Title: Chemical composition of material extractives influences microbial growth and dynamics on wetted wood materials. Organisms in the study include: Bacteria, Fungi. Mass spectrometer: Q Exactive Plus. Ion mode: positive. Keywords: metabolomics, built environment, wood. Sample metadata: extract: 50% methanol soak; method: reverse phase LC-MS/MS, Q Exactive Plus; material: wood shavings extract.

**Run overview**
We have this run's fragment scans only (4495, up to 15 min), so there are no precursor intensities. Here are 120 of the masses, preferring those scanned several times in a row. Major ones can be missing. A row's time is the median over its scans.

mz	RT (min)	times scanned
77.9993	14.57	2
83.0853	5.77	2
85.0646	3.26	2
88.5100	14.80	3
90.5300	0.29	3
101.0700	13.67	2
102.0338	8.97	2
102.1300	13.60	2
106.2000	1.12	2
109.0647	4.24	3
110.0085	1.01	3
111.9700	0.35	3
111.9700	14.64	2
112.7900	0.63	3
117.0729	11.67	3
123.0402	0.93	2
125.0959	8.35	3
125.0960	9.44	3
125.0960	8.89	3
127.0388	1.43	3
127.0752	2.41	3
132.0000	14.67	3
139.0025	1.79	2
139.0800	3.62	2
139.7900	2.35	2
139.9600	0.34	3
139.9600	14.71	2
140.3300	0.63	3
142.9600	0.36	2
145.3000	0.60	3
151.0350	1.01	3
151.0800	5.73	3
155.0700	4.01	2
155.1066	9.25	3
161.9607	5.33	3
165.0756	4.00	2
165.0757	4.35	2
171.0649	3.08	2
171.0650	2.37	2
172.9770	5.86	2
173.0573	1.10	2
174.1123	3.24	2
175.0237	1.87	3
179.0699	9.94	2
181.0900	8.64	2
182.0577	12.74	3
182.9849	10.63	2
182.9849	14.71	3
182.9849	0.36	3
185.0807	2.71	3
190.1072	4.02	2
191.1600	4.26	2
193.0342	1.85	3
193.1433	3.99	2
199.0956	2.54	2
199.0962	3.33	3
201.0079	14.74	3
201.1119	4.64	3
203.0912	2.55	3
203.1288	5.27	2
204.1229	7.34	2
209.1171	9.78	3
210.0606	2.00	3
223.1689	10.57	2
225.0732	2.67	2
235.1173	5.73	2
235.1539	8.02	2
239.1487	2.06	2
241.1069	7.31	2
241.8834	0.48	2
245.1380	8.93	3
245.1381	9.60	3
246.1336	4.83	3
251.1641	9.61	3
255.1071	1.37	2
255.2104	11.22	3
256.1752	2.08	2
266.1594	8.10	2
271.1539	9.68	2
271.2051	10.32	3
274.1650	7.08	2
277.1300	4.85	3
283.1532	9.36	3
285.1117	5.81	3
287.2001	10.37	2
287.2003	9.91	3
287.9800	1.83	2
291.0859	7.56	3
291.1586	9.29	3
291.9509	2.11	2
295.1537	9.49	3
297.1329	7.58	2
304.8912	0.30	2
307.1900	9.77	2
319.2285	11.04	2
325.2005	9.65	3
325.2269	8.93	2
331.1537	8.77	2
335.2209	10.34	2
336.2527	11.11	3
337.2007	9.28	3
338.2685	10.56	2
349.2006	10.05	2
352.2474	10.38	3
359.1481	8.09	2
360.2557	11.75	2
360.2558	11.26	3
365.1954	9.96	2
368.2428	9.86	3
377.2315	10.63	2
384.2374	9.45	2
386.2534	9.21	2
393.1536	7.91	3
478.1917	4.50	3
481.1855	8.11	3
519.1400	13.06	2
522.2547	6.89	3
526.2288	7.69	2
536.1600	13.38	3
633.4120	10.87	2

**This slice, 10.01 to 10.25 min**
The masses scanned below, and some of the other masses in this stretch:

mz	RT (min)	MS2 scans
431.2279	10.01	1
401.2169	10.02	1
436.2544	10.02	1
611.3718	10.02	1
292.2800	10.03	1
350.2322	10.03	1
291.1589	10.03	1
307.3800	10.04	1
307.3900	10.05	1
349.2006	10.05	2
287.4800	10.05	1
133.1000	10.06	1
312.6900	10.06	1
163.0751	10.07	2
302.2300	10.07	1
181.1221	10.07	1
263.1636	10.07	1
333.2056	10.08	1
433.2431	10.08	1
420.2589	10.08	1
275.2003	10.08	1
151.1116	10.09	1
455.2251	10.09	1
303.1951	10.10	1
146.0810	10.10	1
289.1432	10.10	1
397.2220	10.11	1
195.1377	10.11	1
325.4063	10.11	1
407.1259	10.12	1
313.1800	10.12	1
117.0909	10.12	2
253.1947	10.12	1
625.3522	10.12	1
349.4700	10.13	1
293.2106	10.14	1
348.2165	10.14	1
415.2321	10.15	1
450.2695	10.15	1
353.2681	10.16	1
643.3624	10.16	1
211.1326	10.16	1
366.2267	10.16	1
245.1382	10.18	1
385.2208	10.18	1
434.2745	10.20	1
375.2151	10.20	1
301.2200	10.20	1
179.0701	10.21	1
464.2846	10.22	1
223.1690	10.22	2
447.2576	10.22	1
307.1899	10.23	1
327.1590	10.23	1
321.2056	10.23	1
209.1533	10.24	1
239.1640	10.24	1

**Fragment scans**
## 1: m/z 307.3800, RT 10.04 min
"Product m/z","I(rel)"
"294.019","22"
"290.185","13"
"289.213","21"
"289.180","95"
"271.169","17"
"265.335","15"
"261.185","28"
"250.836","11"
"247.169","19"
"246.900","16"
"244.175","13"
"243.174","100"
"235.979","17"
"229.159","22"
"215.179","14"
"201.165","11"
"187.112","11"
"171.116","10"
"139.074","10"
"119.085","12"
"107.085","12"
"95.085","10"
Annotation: By mass alone: 107.085 C8H11+, 95.085 C7H11+. Formula: undetermined. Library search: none.

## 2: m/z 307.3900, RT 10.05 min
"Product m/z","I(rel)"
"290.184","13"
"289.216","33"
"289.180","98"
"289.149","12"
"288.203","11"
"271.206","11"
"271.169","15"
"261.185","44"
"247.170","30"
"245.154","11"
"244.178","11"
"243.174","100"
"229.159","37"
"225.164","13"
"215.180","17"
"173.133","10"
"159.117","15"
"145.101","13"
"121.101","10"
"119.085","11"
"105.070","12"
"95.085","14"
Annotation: By mass alone: 105.070 C8H9+, 95.085 C7H11+. Formula: undetermined. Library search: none.

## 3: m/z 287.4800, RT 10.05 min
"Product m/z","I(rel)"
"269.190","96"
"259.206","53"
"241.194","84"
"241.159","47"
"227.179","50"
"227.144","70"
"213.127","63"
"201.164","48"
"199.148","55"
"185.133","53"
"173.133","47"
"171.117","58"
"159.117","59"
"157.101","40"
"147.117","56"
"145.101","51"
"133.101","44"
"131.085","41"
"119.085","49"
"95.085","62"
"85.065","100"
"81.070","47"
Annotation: By mass alone: 85.065 C5H9O+, 81.070 C6H9+. Formula: undetermined. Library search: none.

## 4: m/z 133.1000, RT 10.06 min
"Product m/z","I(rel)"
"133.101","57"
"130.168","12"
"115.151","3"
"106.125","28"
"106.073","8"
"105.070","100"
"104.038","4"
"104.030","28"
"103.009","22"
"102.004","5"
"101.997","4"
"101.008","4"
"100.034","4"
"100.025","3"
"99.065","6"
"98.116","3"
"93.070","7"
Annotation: Losses from the precursor: C2H4 to 105.070. By mass alone: 105.070 C8H9+, 93.070 C7H9+. Formula: undetermined. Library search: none.

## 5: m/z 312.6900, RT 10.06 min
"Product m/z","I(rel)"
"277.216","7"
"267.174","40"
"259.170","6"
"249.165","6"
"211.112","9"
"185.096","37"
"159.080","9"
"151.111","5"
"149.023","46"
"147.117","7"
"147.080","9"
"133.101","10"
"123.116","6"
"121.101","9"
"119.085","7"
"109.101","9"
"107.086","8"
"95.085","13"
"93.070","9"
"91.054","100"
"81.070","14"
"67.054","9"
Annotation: By mass alone: 109.101 C8H13+, 107.086 C8H11+, 95.085 C7H11+, 93.070 C7H9+, 91.054 C7H7+, 81.070 C6H9+, 67.054 C5H7+. Formula: undetermined. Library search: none.

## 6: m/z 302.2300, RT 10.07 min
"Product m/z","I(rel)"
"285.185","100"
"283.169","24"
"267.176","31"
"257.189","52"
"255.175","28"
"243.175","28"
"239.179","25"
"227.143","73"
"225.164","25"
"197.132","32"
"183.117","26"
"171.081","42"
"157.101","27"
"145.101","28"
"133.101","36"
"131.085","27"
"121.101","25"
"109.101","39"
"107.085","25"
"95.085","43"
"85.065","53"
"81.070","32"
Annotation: By mass alone: 95.085 C7H11+, 85.065 C5H9O+, 81.070 C6H9+. Formula: undetermined. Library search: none.

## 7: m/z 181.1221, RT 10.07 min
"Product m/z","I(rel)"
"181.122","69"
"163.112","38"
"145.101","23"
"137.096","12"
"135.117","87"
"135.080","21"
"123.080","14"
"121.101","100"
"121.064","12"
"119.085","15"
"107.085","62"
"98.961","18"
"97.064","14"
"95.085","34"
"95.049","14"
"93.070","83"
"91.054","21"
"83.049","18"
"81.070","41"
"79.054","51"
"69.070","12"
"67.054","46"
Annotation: C11H17O2+; most likely C11H16O2 as [M+H]+. No structure assigned.
Assigned peaks: 67.054 C5H7+ (loss of C6H10O2) | 69.070 C5H9+ (loss of C6H8O2) | 79.054 C6H7+ (loss of C5H10O2) | 81.070 C6H9+ (loss of C5H8O2) | 83.049 C5H7O+ (loss of C6H10O) | 91.054 C7H7+ (loss of C4H10O2) | 93.070 C7H9+ (loss of C4H8O2) | 95.049 C6H7O+ (loss of C5H10O) | 95.085 C7H11+ (loss of C4H6O2) | 97.064 C6H9O+ (loss of C5H8O) | 107.085 C8H11+ (loss of C3H6O2) | 119.085 C9H11+ (loss of C2H6O2) | 121.064 C8H9O+ (loss of C3H8O) | 121.101 C9H13+ (loss of C2H4O2) | 123.080 C8H11O+ (loss of C3H6O) | 135.080 C9H11O+ (loss of C2H6O) | 135.117 C10H15+ (loss of CH2O2) | 137.096 C9H13O+ (loss of C2H4O) | 145.101 C11H13+ (loss of 2 H2O) | 163.112 C11H15O+ (loss of H2O) | 181.122 C11H17O2+ (precursor)

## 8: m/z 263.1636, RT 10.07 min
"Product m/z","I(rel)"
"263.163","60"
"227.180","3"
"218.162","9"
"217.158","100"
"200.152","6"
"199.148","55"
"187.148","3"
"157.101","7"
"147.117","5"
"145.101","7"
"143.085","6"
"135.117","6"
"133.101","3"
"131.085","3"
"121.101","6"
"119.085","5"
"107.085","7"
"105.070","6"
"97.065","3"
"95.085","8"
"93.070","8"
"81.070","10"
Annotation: The ion is C16H23O3+.
Assigned peaks: 81.070 C6H9+ (loss of C10H14O3) | 93.070 C7H9+ (loss of C9H14O3) | 95.085 C7H11+ (loss of C9H12O3) | 105.070 C8H9+ (loss of C8H14O3) | 107.085 C8H11+ (loss of C8H12O3) | 119.085 C9H11+ (loss of C7H12O3) | 121.101 C9H13+ (loss of C7H10O3) | 135.117 C10H15+ (loss of C6H8O3) | 143.085 C11H11+ (loss of C5H12O3) | 145.101 C11H13+ (loss of C5H10O3) | 147.117 C11H15+ (loss of C5H8O3) | 157.101 C12H13+ (loss of C4H10O3) | 199.148 C15H19+ (loss of CH2O2 + H2O) | 217.158 C15H21O+ (loss of CH2O2) | 263.163 C16H23O3+ (precursor)

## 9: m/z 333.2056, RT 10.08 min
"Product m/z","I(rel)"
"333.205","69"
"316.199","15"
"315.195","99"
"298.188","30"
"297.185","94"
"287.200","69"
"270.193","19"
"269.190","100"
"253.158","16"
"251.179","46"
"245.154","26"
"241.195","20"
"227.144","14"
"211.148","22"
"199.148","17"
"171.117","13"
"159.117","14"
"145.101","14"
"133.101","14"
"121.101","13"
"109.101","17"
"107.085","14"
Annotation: The ion is C20H29O4+.
Assigned peaks: 107.085 C8H11+ | 109.101 C8H13+ | 121.101 C9H13+ | 133.101 C10H13+ | 145.101 C11H13+ (loss of C9H16O4) | 159.117 C12H15+ (loss of C8H14O4) | 171.117 C13H15+ (loss of C7H14O4) | 199.148 C15H19+ (loss of C5H10O4) | 211.148 C16H19+ (loss of C4H10O4) | 227.144 C16H19O+ (loss of C4H10O3) | 241.195 C18H25+ (loss of C2H4O4) | 245.154 C16H21O2+ (loss of C4H8O2) | 251.179 C19H23+ | 253.158 C18H21O+ | 269.190 C19H25O+ (loss of CH2O2 + H2O) | 287.200 C19H27O2+ (loss of CH2O2) | 297.185 C20H25O2+ (loss of 2 H2O) | 315.195 C20H27O3+ (loss of H2O) | 333.205 C20H29O4+ (precursor)

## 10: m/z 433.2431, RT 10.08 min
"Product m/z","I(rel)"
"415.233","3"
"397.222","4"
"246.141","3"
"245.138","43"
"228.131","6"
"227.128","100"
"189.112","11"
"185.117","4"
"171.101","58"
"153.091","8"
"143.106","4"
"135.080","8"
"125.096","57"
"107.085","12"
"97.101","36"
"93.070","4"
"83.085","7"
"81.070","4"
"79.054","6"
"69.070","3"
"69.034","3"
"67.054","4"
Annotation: Best ion formula, uncertain: C21H37O9+.
Assigned peaks: 67.054 C5H7+ | 79.054 C6H7+ | 81.070 C6H9+ | 83.085 C6H11+ | 97.101 C7H13+ | 107.085 C8H11+ | 125.096 C8H13O+ | 135.080 C9H11O+ | 153.091 C9H13O2+ | 171.101 C9H15O3+ | 189.112 C9H17O4+ | 227.128 C12H19O4+ | 245.138 C12H21O5+ (loss of C9H16O4)

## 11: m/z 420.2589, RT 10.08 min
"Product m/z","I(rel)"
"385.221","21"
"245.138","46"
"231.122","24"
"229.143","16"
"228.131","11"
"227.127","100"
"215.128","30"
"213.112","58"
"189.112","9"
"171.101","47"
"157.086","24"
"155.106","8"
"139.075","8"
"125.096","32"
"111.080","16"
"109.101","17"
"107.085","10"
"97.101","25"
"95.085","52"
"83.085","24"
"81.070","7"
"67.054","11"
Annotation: Best ion formula, uncertain: C20H38NO8+.
Assigned peaks: 67.054 C5H7+ | 81.070 C6H9+ | 83.085 C6H11+ | 95.085 C7H11+ | 97.101 C7H13+ | 107.085 C8H11+ | 109.101 C8H13+ | 111.080 C7H11O+ | 125.096 C8H13O+ | 139.075 C8H11O2+ | 155.106 C9H15O2+ | 157.086 C8H13O3+ | 171.101 C9H15O3+ | 189.112 C9H17O4+ | 213.112 C11H17O4+ | 215.128 C11H19O4+ | 227.127 C12H19O4+ (loss of C8H19NO4) | 229.143 C12H21O4+ (loss of C8H17NO4) | 231.122 C11H19O5+ (loss of C9H19NO3) | 245.138 C12H21O5+ (loss of C8H17NO3) | 385.221 C20H33O7+ (loss of H2O + NH3)

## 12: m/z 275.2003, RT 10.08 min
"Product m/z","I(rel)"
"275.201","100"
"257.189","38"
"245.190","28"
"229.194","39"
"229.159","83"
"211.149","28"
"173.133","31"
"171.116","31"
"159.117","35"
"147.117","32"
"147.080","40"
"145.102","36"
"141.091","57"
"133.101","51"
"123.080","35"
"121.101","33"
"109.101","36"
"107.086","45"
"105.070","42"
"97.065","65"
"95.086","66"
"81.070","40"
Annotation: The ion is C18H27O2+.
Assigned peaks: 81.070 C6H9+ (loss of C12H18O2) | 95.086 C7H11+ (loss of C11H16O2) | 97.065 C6H9O+ (loss of C12H18O) | 105.070 C8H9+ (loss of C10H18O2) | 107.086 C8H11+ (loss of C10H16O2) | 109.101 C8H13+ (loss of C10H14O2) | 121.101 C9H13+ (loss of C9H14O2) | 123.080 C8H11O+ (loss of C10H16O) | 133.101 C10H13+ (loss of C8H14O2) | 141.091 C8H13O2+ (loss of C10H14) | 145.102 C11H13+ (loss of C7H14O2) | 147.080 C10H11O+ (loss of C8H16O) | 147.117 C11H15+ (loss of C7H12O2) | 159.117 C12H15+ (loss of C6H12O2) | 171.116 C13H15+ (loss of C5H12O2) | 173.133 C13H17+ (loss of C5H10O2) | 211.149 C16H19+ | 229.159 C16H21O+ (loss of C2H6O) | 229.194 C17H25+ (loss of CH2O2) | 245.190 C17H25O+ (loss of CH2O) | 257.189 C18H25O+ (loss of H2O) | 275.201 C18H27O2+ (precursor)

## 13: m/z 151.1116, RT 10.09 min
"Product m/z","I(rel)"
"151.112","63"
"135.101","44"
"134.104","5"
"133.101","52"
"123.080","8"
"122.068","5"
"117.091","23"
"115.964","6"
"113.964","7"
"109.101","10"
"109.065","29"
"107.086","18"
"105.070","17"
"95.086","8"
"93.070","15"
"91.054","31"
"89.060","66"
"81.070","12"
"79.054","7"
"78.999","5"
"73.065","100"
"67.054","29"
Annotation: The ion is C10H15O+.
Assigned peaks: 67.054 C5H7+ (loss of C5H8O) | 73.065 C4H9O+ (loss of C6H6) | 79.054 C6H7+ (loss of C4H8O) | 81.070 C6H9+ (loss of C4H6O) | 91.054 C7H7+ (loss of C3H8O) | 93.070 C7H9+ (loss of C3H6O) | 95.086 C7H11+ (loss of C3H4O) | 105.070 C8H9+ (loss of C2H6O) | 107.086 C8H11+ (loss of C2H4O) | 109.065 C7H9O+ (loss of C3H6) | 109.101 C8H13+ (loss of C2H2O) | 123.080 C8H11O+ (loss of C2H4) | 133.101 C10H13+ (loss of H2O) | 151.112 C10H15O+ (precursor)

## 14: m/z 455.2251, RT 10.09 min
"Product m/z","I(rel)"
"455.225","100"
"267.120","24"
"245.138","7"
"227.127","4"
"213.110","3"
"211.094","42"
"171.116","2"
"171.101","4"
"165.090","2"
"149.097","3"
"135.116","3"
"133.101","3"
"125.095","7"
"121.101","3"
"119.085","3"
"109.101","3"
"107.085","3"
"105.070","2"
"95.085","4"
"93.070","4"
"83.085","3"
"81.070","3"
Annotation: Best ion formula, uncertain: C21H36NaO9+.
Assigned peaks: 81.070 C6H9+ | 83.085 C6H11+ | 93.070 C7H9+ | 95.085 C7H11+ | 105.070 C8H9+ | 107.085 C8H11+ | 109.101 C8H13+ | 119.085 C9H11+ | 121.101 C9H13+ | 125.095 C8H13O+ | 133.101 C10H13+ | 135.116 C10H15+ | 149.097 C10H13O+ | 165.090 C10H13O2+ | 171.101 C9H15O3+ | 171.116 C13H15+ | 211.094 C9H16NaO4+ | 213.110 C9H18NaO4+ | 227.127 C12H19O4+ | 245.138 C12H21O5+ | 267.120 C12H20NaO5+ (loss of C9H16O4) | 455.225 C21H36NaO9+ (precursor)

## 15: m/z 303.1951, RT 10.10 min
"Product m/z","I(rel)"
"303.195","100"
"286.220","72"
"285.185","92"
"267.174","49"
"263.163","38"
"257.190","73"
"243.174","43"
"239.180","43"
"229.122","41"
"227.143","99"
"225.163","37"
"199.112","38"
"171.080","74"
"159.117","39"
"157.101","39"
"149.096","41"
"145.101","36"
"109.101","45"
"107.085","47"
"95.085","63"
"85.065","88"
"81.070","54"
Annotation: The ion is C19H27O3+.
Assigned peaks: 81.070 C6H9+ | 85.065 C5H9O+ | 95.085 C7H11+ | 107.085 C8H11+ (loss of C11H16O3) | 109.101 C8H13+ (loss of C11H14O3) | 145.101 C11H13+ (loss of C8H14O3) | 149.096 C10H13O+ (loss of C9H14O2) | 157.101 C12H13+ (loss of C7H14O3) | 159.117 C12H15+ (loss of C7H12O3) | 171.080 C12H11O+ (loss of C7H16O2) | 199.112 C14H15O+ (loss of C5H12O2) | 225.163 C17H21+ (loss of C2H6O3) | 227.143 C16H19O+ (loss of C3H8O2) | 229.122 C15H17O2+ (loss of C4H10O) | 239.180 C18H23+ (loss of CH2O2 + H2O) | 243.174 C17H23O+ (loss of C2H4O2) | 257.190 C18H25O+ (loss of CH2O2) | 263.163 C16H23O3+ (loss of C3H4) | 267.174 C19H23O+ (loss of 2 H2O) | 285.185 C19H25O2+ (loss of H2O) | 303.195 C19H27O3+ (precursor)

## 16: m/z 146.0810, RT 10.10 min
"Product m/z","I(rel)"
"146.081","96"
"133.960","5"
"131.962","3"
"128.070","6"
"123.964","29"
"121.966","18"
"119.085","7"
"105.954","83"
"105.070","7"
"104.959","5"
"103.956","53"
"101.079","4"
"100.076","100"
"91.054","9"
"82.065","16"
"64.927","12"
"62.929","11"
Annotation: Best ion formula, uncertain: C6H12NO3+.

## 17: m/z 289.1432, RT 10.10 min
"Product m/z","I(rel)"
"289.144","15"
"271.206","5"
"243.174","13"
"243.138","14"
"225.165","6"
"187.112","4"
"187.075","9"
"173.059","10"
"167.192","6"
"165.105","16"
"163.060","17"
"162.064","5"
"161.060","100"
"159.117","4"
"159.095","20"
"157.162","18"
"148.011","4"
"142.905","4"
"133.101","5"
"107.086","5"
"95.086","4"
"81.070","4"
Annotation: The ion is C17H21O4+.
Assigned peaks: 81.070 C6H9+ | 107.086 C8H11+ (loss of C9H10O4) | 133.101 C10H13+ (loss of C7H8O4) | 159.117 C12H15+ (loss of C5H6O4) | 161.060 C10H9O2+ (loss of C7H12O2) | 173.059 C11H9O2+ (loss of C6H12O2) | 187.075 C12H11O2+ (loss of C5H10O2) | 243.138 C16H19O2+ (loss of CH2O2) | 289.144 C17H21O4+ (precursor)

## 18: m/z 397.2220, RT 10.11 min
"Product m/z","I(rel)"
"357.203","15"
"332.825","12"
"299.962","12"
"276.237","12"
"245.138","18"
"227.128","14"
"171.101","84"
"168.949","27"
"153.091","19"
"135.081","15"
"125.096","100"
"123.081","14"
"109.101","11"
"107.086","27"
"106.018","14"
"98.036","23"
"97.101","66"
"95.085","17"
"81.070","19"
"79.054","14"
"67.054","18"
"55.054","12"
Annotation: Best ion formula, uncertain: C21H33O7+.
Assigned peaks: 55.054 C4H7+ | 67.054 C5H7+ | 79.054 C6H7+ | 81.070 C6H9+ | 95.085 C7H11+ | 97.101 C7H13+ | 107.086 C8H11+ | 109.101 C8H13+ | 123.081 C8H11O+ | 125.096 C8H13O+ | 135.081 C9H11O+ | 153.091 C9H13O2+ | 171.101 C9H15O3+ | 227.128 C12H19O4+ (loss of C9H14O3) | 245.138 C12H21O5+ (loss of C9H12O2)

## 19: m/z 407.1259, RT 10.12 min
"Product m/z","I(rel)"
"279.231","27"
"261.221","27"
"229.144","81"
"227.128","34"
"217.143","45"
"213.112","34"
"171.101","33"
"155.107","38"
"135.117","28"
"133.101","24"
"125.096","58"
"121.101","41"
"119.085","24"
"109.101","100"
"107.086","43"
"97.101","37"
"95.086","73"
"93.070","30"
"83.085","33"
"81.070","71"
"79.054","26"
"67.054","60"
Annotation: By mass alone: 171.101 C9H15O3+, 155.107 C9H15O2+, 135.117 C10H15+, 133.101 C10H13+, 125.096 C8H13O+, 121.101 C9H13+, 119.085 C9H11+, 109.101 C8H13+, 107.086 C8H11+, 97.101 C7H13+, 95.086 C7H11+, 93.070 C7H9+, 83.085 C6H11+, 81.070 C6H9+, 79.054 C6H7+, 67.054 C5H7+. Formula candidates: C19H23N2O6S+, score 0.10. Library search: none. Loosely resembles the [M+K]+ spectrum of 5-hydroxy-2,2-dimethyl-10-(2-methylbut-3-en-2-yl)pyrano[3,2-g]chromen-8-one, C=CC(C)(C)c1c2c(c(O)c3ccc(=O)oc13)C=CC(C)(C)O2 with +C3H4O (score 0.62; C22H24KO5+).

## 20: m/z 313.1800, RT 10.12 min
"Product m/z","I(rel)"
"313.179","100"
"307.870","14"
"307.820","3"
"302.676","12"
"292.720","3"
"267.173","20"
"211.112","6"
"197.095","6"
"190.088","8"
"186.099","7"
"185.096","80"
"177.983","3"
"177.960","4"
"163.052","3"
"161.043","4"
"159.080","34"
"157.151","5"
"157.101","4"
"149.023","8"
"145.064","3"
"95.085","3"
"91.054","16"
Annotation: C20H25O3+; most likely C20H24O3 as [M+H]+. No structure assigned.
Assigned peaks: 91.054 C7H7+ | 145.064 C10H9O+ (loss of C10H16O2) | 149.023 C8H5O3+ (loss of C12H20) | 157.101 C12H13+ (loss of C8H12O3) | 159.080 C11H11O+ (loss of C9H14O2) | 185.096 C13H13O+ (loss of C7H12O2) | 197.095 C14H13O+ (loss of C6H12O2) | 211.112 C15H15O+ (loss of C5H10O2) | 267.173 C19H23O+ (loss of CH2O2) | 313.179 C20H25O3+ (precursor)

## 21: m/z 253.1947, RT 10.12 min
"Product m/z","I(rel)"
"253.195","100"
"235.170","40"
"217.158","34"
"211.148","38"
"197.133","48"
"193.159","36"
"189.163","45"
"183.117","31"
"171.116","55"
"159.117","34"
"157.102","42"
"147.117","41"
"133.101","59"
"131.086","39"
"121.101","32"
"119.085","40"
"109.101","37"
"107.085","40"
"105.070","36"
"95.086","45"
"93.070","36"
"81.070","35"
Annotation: Best ion formula, uncertain: C19H25+.
Assigned peaks: 81.070 C6H9+ (loss of C13H16) | 93.070 C7H9+ (loss of C12H16) | 95.086 C7H11+ (loss of C12H14) | 105.070 C8H9+ (loss of C11H16) | 107.085 C8H11+ (loss of C11H14) | 109.101 C8H13+ (loss of C11H12) | 119.085 C9H11+ (loss of C10H14) | 121.101 C9H13+ (loss of C10H12) | 131.086 C10H11+ (loss of C9H14) | 133.101 C10H13+ (loss of C9H12) | 147.117 C11H15+ (loss of C8H10) | 157.102 C12H13+ (loss of C7H12) | 159.117 C12H15+ (loss of C7H10) | 171.116 C13H15+ (loss of C6H10) | 183.117 C14H15+ (loss of C5H10) | 189.163 C14H21+ (loss of C5H4) | 197.133 C15H17+ (loss of C4H8) | 211.148 C16H19+ (loss of C3H6) | 253.195 C19H25+ (precursor)

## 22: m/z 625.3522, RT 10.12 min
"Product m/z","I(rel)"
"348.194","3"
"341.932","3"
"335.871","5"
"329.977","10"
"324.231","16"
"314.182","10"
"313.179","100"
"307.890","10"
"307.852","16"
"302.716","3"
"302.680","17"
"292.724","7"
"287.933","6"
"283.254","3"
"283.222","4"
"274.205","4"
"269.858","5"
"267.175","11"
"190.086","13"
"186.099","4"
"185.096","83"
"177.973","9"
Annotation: Appears at about the same time as scan 20, and together they fit one molecule, C20H24O3, as [M+H]+ there and [2M+H]+ here. The ion is then C40H49O6+.
Assigned peaks: 185.096 C13H13O+ | 267.175 C19H23O+ | 313.179 C20H25O3+

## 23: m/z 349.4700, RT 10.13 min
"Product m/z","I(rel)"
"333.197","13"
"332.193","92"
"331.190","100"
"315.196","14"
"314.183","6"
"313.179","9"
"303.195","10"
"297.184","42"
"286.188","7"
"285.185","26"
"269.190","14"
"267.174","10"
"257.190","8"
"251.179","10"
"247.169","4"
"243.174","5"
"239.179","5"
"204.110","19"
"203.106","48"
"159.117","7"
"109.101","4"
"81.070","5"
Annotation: By mass alone: 81.070 C6H9+. Formula: undetermined. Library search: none.

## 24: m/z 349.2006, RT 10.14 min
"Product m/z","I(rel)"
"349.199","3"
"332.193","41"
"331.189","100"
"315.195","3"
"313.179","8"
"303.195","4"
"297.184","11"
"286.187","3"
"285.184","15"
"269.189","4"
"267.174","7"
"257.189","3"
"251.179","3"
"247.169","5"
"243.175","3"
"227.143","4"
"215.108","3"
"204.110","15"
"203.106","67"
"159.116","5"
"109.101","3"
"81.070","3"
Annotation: Best ion formula, uncertain: C20H29O5+.
Assigned peaks: 159.116 C12H15+ (loss of C8H14O5) | 203.106 C13H15O2+ (loss of C7H14O3) | 227.143 C16H19O+ (loss of C4H10O4) | 247.169 C16H23O2+ (loss of C4H6O3) | 267.174 C19H23O+ | 285.184 C19H25O2+ (loss of CH2O2 + H2O) | 303.195 C19H27O3+ (loss of CH2O2) | 313.179 C20H25O3+ (loss of 2 H2O) | 331.189 C20H27O4+ (loss of H2O) | 349.199 C20H29O5+ (precursor)

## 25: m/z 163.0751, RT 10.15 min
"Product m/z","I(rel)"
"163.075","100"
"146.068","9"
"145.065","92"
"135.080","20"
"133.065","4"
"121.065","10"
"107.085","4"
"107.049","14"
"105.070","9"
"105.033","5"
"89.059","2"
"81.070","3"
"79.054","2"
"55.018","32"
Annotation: The ion is C10H11O2+. Likely class: Cinnamaldehydes.
Assigned peaks: 55.018 C3H3O+ (loss of C7H8O) | 105.033 C7H5O+ (loss of C3H6O) | 105.070 C8H9+ (loss of C2H2O2) | 107.049 C7H7O+ (loss of C3H4O) | 107.085 C8H11+ (loss of C2O2) | 121.065 C8H9O+ (loss of C2H2O) | 133.065 C9H9O+ (loss of CH2O) | 135.080 C9H11O+ (loss of CO) | 145.065 C10H9O+ (loss of H2O) | 163.075 C10H11O2+ (precursor)

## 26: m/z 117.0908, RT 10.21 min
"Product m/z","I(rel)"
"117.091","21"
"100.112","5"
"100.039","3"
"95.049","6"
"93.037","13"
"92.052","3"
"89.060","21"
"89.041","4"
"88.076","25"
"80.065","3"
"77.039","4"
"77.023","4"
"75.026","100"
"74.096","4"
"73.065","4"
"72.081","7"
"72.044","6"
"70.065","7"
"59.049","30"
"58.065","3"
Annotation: Best ion formula, uncertain: C6H13O2+. Much of the strong signal is not assigned to this ion.

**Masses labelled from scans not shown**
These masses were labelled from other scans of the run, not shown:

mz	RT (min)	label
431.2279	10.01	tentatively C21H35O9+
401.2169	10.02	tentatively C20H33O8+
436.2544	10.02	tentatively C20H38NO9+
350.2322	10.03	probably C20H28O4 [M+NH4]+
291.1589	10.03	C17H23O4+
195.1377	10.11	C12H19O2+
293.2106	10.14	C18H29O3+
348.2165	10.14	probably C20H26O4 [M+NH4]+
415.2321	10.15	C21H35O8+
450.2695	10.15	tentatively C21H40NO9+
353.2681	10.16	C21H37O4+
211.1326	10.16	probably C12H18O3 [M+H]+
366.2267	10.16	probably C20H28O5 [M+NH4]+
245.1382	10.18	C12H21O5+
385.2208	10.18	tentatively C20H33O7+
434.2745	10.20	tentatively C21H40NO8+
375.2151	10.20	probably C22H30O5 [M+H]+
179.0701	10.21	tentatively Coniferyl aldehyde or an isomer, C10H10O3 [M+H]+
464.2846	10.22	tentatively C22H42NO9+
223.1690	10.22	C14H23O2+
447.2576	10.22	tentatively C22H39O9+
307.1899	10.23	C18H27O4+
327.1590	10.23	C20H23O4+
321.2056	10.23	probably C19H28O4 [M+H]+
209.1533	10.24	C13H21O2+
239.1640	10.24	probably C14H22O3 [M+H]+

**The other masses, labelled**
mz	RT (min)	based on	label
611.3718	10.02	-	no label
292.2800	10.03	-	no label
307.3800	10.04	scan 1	no label
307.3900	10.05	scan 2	no label
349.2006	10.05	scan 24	tentatively C20H29O5+
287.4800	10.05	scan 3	no label
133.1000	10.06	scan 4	no label
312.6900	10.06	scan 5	no label
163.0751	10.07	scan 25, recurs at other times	C10H11O2+ (perhaps background, or a peak's tail)
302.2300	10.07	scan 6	no label
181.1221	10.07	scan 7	probably C11H16O2 [M+H]+
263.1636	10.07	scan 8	C16H23O3+
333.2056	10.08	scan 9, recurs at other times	C20H29O4+ (perhaps background, or a peak's tail)
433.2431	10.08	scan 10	tentatively C21H37O9+
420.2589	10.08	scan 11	tentatively C20H38NO8+
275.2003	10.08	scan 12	C18H27O2+
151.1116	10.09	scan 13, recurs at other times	C10H15O+ (perhaps background, or a peak's tail)
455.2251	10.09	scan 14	tentatively C21H36NaO9+
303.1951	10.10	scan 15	C19H27O3+
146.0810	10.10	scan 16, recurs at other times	tentatively C6H12NO3+ (perhaps background, or a peak's tail)
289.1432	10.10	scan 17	C17H21O4+
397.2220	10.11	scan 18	tentatively C21H33O7+
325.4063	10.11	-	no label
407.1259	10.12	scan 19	no label
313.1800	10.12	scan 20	probably C20H24O3 [M+H]+
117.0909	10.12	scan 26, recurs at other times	tentatively C6H13O2+ (the spectrum may be mixed) (perhaps background, or a peak's tail)
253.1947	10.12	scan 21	tentatively C19H25+
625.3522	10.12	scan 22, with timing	probably [2M+H]+ of the molecule that gives 313.1800 (C20H24O3)
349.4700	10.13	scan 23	no label
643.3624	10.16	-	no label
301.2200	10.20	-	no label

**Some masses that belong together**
- At 10.12 min, 2 masses probably come from one molecule, C20H24O3: 313.1800 [M+H]+ and 625.3522 [2M+H]+.